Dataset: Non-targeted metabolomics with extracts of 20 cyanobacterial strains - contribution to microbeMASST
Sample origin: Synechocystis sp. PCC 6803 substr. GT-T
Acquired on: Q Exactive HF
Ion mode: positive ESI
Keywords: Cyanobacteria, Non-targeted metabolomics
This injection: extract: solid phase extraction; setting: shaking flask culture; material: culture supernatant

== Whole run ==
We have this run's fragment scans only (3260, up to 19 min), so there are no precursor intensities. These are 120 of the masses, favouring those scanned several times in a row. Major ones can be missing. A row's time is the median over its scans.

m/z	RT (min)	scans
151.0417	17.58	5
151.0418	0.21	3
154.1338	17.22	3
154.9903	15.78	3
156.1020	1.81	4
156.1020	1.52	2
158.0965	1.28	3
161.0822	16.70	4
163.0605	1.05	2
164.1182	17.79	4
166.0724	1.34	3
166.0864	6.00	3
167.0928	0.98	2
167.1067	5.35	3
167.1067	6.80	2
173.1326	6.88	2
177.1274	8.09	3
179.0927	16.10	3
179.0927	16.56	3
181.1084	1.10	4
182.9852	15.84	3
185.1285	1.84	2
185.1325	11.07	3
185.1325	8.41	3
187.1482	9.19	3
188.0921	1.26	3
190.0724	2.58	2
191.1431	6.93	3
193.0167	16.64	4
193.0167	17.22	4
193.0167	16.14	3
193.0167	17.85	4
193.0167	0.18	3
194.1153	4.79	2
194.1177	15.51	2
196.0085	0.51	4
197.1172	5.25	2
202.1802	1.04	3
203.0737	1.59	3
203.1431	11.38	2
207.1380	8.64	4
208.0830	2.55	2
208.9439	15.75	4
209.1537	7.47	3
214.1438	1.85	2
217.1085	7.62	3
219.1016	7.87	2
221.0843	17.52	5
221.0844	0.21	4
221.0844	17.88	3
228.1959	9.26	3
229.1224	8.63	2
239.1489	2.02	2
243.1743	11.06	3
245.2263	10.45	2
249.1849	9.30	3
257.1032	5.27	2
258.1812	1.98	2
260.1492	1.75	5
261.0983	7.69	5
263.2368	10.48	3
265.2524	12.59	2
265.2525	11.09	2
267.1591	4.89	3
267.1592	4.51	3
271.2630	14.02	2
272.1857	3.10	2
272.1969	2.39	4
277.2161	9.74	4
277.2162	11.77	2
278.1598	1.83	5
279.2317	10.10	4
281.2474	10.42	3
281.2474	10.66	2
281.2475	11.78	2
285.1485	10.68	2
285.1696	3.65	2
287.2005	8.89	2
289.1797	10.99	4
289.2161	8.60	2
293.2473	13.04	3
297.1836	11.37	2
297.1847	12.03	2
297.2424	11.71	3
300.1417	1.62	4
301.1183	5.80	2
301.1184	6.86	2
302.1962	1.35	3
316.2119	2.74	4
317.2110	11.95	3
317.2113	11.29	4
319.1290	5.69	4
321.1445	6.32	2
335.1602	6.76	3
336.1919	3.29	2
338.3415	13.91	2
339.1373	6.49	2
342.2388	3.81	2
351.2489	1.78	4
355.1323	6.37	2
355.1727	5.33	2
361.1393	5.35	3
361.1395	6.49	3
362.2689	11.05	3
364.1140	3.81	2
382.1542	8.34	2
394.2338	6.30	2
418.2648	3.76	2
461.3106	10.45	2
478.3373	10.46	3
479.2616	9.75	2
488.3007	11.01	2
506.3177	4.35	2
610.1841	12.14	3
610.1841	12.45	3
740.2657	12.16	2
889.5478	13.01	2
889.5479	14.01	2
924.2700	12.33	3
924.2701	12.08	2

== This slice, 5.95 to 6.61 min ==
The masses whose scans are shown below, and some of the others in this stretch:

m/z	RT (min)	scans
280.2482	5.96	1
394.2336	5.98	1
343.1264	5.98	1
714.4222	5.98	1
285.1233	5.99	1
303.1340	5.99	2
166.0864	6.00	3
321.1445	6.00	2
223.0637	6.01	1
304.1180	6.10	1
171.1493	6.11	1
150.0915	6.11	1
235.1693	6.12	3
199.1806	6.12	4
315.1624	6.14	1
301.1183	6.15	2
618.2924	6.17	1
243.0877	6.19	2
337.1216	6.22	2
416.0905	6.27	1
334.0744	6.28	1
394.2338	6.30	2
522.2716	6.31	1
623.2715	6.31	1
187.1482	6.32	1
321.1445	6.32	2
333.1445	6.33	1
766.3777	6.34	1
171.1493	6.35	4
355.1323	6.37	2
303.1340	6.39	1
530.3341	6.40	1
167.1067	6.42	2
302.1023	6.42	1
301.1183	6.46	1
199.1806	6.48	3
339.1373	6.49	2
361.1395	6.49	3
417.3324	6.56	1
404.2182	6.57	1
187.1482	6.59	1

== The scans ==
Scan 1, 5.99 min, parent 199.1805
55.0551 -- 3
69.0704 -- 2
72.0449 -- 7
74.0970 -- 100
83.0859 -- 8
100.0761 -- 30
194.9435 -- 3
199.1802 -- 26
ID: Composition C11H23N2O+; not identified further. Estimated probability 1.00. Likely class: Organic carbonic acids and derivatives.

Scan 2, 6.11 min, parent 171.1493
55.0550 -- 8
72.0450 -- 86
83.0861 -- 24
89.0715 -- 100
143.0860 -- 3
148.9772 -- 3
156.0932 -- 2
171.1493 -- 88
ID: Likely formula C9H18N2O ([M+H]+, ion C9H19N2O+). Estimated probability 0.91.
Possible structures for C9H18N2O [M+H]+ (probability): 0.28 3-Cyclohexyl-1,1-dimethylurea, CN(C)C(=O)NC1CCCCC1 | 0.72 none of these

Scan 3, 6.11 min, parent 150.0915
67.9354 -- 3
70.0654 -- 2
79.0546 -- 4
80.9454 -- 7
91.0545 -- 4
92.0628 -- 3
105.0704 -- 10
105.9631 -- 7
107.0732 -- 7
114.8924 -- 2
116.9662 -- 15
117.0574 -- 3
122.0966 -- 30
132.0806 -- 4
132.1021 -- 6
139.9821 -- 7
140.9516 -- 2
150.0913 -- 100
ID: Likely formula C9H11NO ([M+H]+, ion C9H12NO+). Estimated probability 0.74.

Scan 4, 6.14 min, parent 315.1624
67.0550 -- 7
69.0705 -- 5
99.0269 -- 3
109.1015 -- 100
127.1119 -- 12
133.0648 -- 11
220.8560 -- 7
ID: Candidate ion formulas, none certain: C16H27O4S+ 0.90. Low-mass fragments fit 127.1119 C8H15O+, 109.1015 C8H13+, 69.0705 C5H9+.

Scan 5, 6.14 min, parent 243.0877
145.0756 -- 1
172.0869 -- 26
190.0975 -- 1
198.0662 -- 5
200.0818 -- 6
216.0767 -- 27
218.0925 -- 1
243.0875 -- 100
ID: [M+H]+, C12H10N4O2, Cc1cc2nc3nc(O)nc(O)c3nc2cc1C, lumichrome [level 2]

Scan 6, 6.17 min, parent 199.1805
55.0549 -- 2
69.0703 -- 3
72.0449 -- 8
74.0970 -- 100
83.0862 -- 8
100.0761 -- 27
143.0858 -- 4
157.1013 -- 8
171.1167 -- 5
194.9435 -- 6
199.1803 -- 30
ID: Likely formula C11H22N2O ([M+H]+, ion C11H23N2O+). Estimated probability 0.95. Likely class: Organic carbonic acids and derivatives.
Possible structures for C11H22N2O [M+H]+ (probability): 0.20 3-cyclohexyl-1,1-diethylurea, CCN(CC)C(=O)NC1CCCCC1 | 0.80 none of these

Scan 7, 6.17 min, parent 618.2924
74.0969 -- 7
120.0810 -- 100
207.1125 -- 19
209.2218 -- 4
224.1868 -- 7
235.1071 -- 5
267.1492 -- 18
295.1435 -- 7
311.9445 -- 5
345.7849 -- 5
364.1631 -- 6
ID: Ion formula probably C33H40N5O7+. Estimated probability 0.65.

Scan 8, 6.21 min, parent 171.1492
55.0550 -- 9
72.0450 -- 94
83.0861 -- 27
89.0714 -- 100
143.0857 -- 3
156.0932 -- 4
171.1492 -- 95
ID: Likely formula C9H18N2O ([M+H]+, ion C9H19N2O+). Estimated probability 0.91.
Possible structures for C9H18N2O [M+H]+ (probability): 0.28 3-Cyclohexyl-1,1-dimethylurea, CN(C)C(=O)NC1CCCCC1 | 0.72 none of these

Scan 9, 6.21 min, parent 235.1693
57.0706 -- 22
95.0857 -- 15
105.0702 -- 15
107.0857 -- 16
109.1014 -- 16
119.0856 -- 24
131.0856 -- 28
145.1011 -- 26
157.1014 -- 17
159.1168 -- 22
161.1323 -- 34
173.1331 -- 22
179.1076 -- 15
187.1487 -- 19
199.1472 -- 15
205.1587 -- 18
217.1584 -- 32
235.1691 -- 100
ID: Composition C15H23O2+; not identified further. Estimated probability 1.00.

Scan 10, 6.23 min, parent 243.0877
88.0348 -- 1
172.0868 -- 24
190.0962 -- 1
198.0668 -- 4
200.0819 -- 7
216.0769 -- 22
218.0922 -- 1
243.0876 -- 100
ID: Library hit: lumichrome; C12H10N4O2; [M+H]+; Cc1cc2nc3nc(O)nc(O)c3nc2cc1C.

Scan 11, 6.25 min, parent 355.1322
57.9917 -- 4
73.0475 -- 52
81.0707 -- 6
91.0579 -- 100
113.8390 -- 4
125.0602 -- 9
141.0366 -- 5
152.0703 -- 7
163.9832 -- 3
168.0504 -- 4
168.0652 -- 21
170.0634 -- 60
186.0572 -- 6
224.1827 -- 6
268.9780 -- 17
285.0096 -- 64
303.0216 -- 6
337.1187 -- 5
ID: Reads as siloxane background ion. Estimated probability 0.95.

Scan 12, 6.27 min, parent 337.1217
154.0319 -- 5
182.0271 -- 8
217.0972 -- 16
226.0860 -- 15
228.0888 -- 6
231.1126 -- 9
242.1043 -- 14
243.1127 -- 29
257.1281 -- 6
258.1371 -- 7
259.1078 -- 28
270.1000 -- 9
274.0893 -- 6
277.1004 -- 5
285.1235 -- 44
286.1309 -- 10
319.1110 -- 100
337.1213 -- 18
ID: Candidate ion formulas, none certain: C16H21N2O4S+ 0.87. Top candidate: [M+H]+ of C16H20N2O4S. Losses from the precursor: H2O to 319.1110.

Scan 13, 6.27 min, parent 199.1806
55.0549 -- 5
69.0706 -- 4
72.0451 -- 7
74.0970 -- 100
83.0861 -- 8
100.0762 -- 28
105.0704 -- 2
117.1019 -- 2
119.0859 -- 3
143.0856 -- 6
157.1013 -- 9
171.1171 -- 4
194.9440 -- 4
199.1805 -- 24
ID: Likely formula C11H22N2O ([M+H]+, ion C11H23N2O+). Estimated probability 0.94. Likely class: Organic carbonic acids and derivatives.
Possible structures for C11H22N2O [M+H]+ (probability): 0.20 3-cyclohexyl-1,1-diethylurea, CCN(CC)C(=O)NC1CCCCC1 | 0.80 none of these

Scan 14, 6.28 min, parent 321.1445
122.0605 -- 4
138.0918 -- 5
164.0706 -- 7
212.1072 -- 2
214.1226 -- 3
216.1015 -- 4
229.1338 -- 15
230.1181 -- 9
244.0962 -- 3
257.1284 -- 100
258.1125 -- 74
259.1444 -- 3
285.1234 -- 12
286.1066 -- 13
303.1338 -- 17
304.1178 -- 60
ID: Composition C16H21N2O5+; not identified further. Estimated probability 1.00.

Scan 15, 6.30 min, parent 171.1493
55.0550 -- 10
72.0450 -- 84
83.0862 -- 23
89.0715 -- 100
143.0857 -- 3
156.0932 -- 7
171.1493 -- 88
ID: Likely formula C9H18N2O ([M+H]+, ion C9H19N2O+). Estimated probability 0.90.
Possible structures for C9H18N2O [M+H]+ (probability): 0.28 3-Cyclohexyl-1,1-dimethylurea, CN(C)C(=O)NC1CCCCC1 | 0.72 none of these

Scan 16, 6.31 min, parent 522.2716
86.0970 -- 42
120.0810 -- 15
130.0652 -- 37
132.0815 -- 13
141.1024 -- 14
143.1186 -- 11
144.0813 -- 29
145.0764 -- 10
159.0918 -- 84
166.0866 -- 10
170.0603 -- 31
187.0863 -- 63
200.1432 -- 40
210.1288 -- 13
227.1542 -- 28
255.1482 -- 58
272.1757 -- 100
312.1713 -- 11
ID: Likely formula C28H35N5O5 ([M+H]+, ion C28H36N5O5+). Estimated probability 0.79.

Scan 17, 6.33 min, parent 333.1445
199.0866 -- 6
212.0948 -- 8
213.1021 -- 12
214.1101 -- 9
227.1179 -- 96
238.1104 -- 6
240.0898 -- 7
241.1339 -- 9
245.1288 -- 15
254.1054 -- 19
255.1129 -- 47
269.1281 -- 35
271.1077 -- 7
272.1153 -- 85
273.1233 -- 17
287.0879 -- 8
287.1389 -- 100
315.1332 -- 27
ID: Likely formula C17H20N2O5 ([M+H]+, ion C17H21N2O5+). Estimated probability 0.96.

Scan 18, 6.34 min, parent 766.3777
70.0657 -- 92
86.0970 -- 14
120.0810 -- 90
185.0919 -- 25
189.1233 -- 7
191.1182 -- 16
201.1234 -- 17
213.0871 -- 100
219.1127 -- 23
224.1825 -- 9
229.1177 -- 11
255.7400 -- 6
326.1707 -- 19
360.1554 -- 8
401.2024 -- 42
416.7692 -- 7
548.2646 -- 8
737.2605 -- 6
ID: Low-mass fragments fit 120.0810 C8H10N+, 86.0970 C5H12N+, 70.0657 C4H8N+.

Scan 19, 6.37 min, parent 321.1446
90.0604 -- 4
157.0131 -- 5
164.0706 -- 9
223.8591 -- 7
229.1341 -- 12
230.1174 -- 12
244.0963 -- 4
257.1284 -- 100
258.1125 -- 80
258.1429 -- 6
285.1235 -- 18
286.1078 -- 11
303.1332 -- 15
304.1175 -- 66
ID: Composition C16H21N2O5+; not identified further. Estimated probability 1.00.

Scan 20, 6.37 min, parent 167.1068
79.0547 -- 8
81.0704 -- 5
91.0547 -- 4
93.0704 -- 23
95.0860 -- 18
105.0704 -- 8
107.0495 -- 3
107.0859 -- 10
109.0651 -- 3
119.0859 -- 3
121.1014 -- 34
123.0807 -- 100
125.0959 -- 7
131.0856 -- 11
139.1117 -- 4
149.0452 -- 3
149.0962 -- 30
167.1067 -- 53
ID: Composition C10H15O2+; not identified further. Estimated probability 0.99.

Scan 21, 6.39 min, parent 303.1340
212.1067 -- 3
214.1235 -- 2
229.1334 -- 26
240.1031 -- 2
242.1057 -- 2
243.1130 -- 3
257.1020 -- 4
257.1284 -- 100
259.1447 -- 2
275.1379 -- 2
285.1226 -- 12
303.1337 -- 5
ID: Likely formula C16H18N2O4 ([M+H]+, ion C16H19N2O4+). Estimated probability 0.93.
Possible structures for C16H18N2O4 [M+H]+ (probability): 0.10 C=CC1=C(C)C(=CC2=C(C)C(CCC(=O)O)C(=O)N2)NC1=O | 0.07 CCC1=C(C)C(=O)NC1=CC1=NC(=O)C(CCC(=O)O)=C1C (in silico) | 0.83 none of these

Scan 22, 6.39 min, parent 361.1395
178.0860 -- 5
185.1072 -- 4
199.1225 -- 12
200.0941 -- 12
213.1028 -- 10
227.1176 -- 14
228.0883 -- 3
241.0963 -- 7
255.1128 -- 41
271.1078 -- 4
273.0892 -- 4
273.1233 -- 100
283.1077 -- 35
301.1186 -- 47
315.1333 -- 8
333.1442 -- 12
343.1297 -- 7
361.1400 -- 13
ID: Likely formula C18H20N2O6 ([M+H]+, ion C18H21N2O6+). Estimated probability 0.96.
Possible structures for C18H20N2O6 [M+H]+ (probability): 0.09 CC1=C(CCC(=O)O)C(=Cc2[nH]c(C=O)c(C)c2CCC(=O)O)NC1=O (in silico) | 0.03 Cc1c(-c2[nH]c(C=O)c(CCC(=O)O)c2C)[nH]c(C=O)c1CCC(=O)O (in silico) | 0.03 Cc1c(C=O)[nH]c(-c2[nH]c(C=O)c(C)c2CCC(=O)O)c1CCC(=O)O (in silico) | 0.85 none of these

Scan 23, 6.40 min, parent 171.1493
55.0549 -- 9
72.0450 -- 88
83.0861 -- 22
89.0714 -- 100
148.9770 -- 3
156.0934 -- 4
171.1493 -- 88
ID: Likely formula C9H18N2O ([M+H]+, ion C9H19N2O+). Estimated probability 0.90.
Possible structures for C9H18N2O [M+H]+ (probability): 0.28 3-Cyclohexyl-1,1-dimethylurea, CN(C)C(=O)NC1CCCCC1 | 0.72 none of these

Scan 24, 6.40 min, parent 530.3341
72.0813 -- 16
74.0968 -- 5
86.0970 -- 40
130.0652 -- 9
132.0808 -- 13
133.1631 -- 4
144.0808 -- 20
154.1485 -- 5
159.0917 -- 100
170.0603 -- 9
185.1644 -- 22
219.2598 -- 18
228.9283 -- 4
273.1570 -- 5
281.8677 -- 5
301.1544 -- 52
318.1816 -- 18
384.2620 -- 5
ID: Likely formula C28H43N5O5 ([M+H]+, ion C28H44N5O5+). Estimated probability 0.96. Likely class: Polypeptides.

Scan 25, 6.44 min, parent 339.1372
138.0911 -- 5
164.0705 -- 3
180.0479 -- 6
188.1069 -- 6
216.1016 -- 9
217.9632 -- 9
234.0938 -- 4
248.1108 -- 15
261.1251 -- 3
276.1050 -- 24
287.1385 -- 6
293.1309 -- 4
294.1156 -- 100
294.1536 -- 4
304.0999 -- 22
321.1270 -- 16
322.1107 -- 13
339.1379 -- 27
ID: Likely formula C16H22N2O4S ([M+H]+, ion C16H23N2O4S+). Estimated probability 0.74.

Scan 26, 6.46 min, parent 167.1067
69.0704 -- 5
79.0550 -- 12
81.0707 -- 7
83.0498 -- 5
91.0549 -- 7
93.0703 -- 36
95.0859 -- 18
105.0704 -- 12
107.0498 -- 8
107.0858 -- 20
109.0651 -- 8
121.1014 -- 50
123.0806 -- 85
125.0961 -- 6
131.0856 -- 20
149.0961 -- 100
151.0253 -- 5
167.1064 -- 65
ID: Composition C10H15O2+; not identified further. Estimated probability 0.99.

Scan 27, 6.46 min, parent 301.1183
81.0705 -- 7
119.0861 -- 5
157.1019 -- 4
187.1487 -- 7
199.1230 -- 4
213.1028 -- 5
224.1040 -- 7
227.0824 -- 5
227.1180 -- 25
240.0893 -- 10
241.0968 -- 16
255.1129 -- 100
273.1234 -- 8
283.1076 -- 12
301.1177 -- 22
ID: Composition C16H17N2O4+; not identified further. Estimated probability 1.00.

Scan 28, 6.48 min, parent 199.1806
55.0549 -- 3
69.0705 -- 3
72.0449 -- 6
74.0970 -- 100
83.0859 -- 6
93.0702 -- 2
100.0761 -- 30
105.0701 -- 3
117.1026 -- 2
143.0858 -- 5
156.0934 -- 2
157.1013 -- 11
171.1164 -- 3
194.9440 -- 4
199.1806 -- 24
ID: Likely formula C11H22N2O ([M+H]+, ion C11H23N2O+). Estimated probability 0.94. Likely class: Organic carbonic acids and derivatives.
Possible structures for C11H22N2O [M+H]+ (probability): 0.20 3-cyclohexyl-1,1-diethylurea, CCN(CC)C(=O)NC1CCCCC1 | 0.80 none of these

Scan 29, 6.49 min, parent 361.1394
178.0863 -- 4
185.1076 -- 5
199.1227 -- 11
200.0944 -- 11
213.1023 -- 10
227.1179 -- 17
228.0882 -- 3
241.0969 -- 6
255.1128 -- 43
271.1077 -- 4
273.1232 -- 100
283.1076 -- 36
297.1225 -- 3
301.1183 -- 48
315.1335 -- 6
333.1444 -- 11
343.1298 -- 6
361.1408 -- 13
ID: Likely formula C18H20N2O6 ([M+H]+, ion C18H21N2O6+). Estimated probability 0.97.
Possible structures for C18H20N2O6 [M+H]+ (probability): 0.09 CC1=C(CCC(=O)O)C(=Cc2[nH]c(C=O)c(C)c2CCC(=O)O)NC1=O (in silico) | 0.03 Cc1c(-c2[nH]c(C=O)c(CCC(=O)O)c2C)[nH]c(C=O)c1CCC(=O)O (in silico) | 0.03 Cc1c(C=O)[nH]c(-c2[nH]c(C=O)c(C)c2CCC(=O)O)c1CCC(=O)O (in silico) | 0.85 none of these

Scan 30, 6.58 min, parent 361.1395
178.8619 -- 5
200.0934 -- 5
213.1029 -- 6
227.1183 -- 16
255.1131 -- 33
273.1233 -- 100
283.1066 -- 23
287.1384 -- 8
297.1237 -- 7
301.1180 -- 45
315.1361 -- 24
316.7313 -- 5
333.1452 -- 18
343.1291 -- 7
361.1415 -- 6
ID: Likely formula C18H20N2O6 ([M+H]+, ion C18H21N2O6+). Estimated probability 0.95.
Possible structures for C18H20N2O6 [M+H]+ (probability): 0.09 CC1=C(CCC(=O)O)C(=Cc2[nH]c(C=O)c(C)c2CCC(=O)O)NC1=O (in silico) | 0.03 Cc1c(-c2[nH]c(C=O)c(CCC(=O)O)c2C)[nH]c(C=O)c1CCC(=O)O (in silico) | 0.03 Cc1c(C=O)[nH]c(-c2[nH]c(C=O)c(C)c2CCC(=O)O)c1CCC(=O)O (in silico) | 0.85 none of these

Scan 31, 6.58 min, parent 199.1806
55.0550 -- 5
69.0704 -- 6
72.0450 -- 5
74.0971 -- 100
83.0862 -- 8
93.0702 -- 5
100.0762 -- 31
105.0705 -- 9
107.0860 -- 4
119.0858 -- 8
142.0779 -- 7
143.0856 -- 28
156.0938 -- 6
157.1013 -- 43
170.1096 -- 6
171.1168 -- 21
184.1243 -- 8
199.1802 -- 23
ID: Likely formula C11H22N2O ([M+H]+, ion C11H23N2O+). Estimated probability 0.92. Likely class: Organic carbonic acids and derivatives.
Possible structures for C11H22N2O [M+H]+ (probability): 0.26 3-cyclohexyl-1,1-diethylurea, CCN(CC)C(=O)NC1CCCCC1 | 0.74 none of these

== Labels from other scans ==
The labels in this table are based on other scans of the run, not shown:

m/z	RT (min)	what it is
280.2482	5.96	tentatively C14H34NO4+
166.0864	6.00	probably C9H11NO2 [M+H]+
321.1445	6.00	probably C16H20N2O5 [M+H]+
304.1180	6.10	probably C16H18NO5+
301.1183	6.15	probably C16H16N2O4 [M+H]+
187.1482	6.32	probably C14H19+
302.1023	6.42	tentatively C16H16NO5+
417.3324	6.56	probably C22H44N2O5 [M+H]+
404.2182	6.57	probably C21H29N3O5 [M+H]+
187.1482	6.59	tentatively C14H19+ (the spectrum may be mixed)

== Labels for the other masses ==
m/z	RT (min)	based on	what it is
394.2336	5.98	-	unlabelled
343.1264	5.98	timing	probably [M+Na]+ of the molecule that gives 321.1445 (C16H20N2O5)
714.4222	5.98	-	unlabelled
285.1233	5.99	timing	probably [M+H-2H2O]+ of the molecule that gives 321.1445 (C16H20N2O5)
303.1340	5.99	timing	probably [M+H-H2O]+ of the molecule that gives 321.1445 (C16H20N2O5)
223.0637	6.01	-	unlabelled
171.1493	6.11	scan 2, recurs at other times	probably C9H18N2O [M+H]+ (perhaps background, or a peak's tail)
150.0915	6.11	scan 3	probably C9H11NO [M+H]+
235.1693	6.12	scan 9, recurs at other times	C15H23O2+ (perhaps background, or a peak's tail)
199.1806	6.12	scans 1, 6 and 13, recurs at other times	probably C11H22N2O [M+H]+ (perhaps background, or a peak's tail)
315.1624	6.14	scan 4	unlabelled
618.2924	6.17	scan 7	tentatively C33H40N5O7+
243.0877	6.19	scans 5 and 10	putatively lumichrome, C12H10N4O2 [M+H]+
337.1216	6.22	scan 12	unlabelled
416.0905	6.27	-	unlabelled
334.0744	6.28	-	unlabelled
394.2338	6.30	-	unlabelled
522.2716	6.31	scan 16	probably C28H35N5O5 [M+H]+
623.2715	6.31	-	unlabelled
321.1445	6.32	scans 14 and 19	C16H21N2O5+
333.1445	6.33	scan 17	probably C17H20N2O5 [M+H]+
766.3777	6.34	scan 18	unlabelled
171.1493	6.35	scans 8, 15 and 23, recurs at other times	probably C9H18N2O [M+H]+ (perhaps background, or a peak's tail)
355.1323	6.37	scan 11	probably a siloxane background ion
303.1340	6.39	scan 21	probably C16H18N2O4 [M+H]+
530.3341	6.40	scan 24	probably C28H43N5O5 [M+H]+
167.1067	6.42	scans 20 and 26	C10H15O2+
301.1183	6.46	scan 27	C16H17N2O4+
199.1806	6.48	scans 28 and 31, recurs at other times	probably C11H22N2O [M+H]+ (perhaps background, or a peak's tail)
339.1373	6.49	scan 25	probably C16H22N2O4S [M+H]+
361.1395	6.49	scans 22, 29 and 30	probably C18H20N2O6 [M+H]+

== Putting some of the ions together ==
- At 6.00 min, 4 masses probably come from one molecule, C16H20N2O5: 321.1445 [M+H]+, 343.1264 [M+Na]+, 303.1340 [M+H-H2O]+ and 285.1233 [M+H-2H2O]+.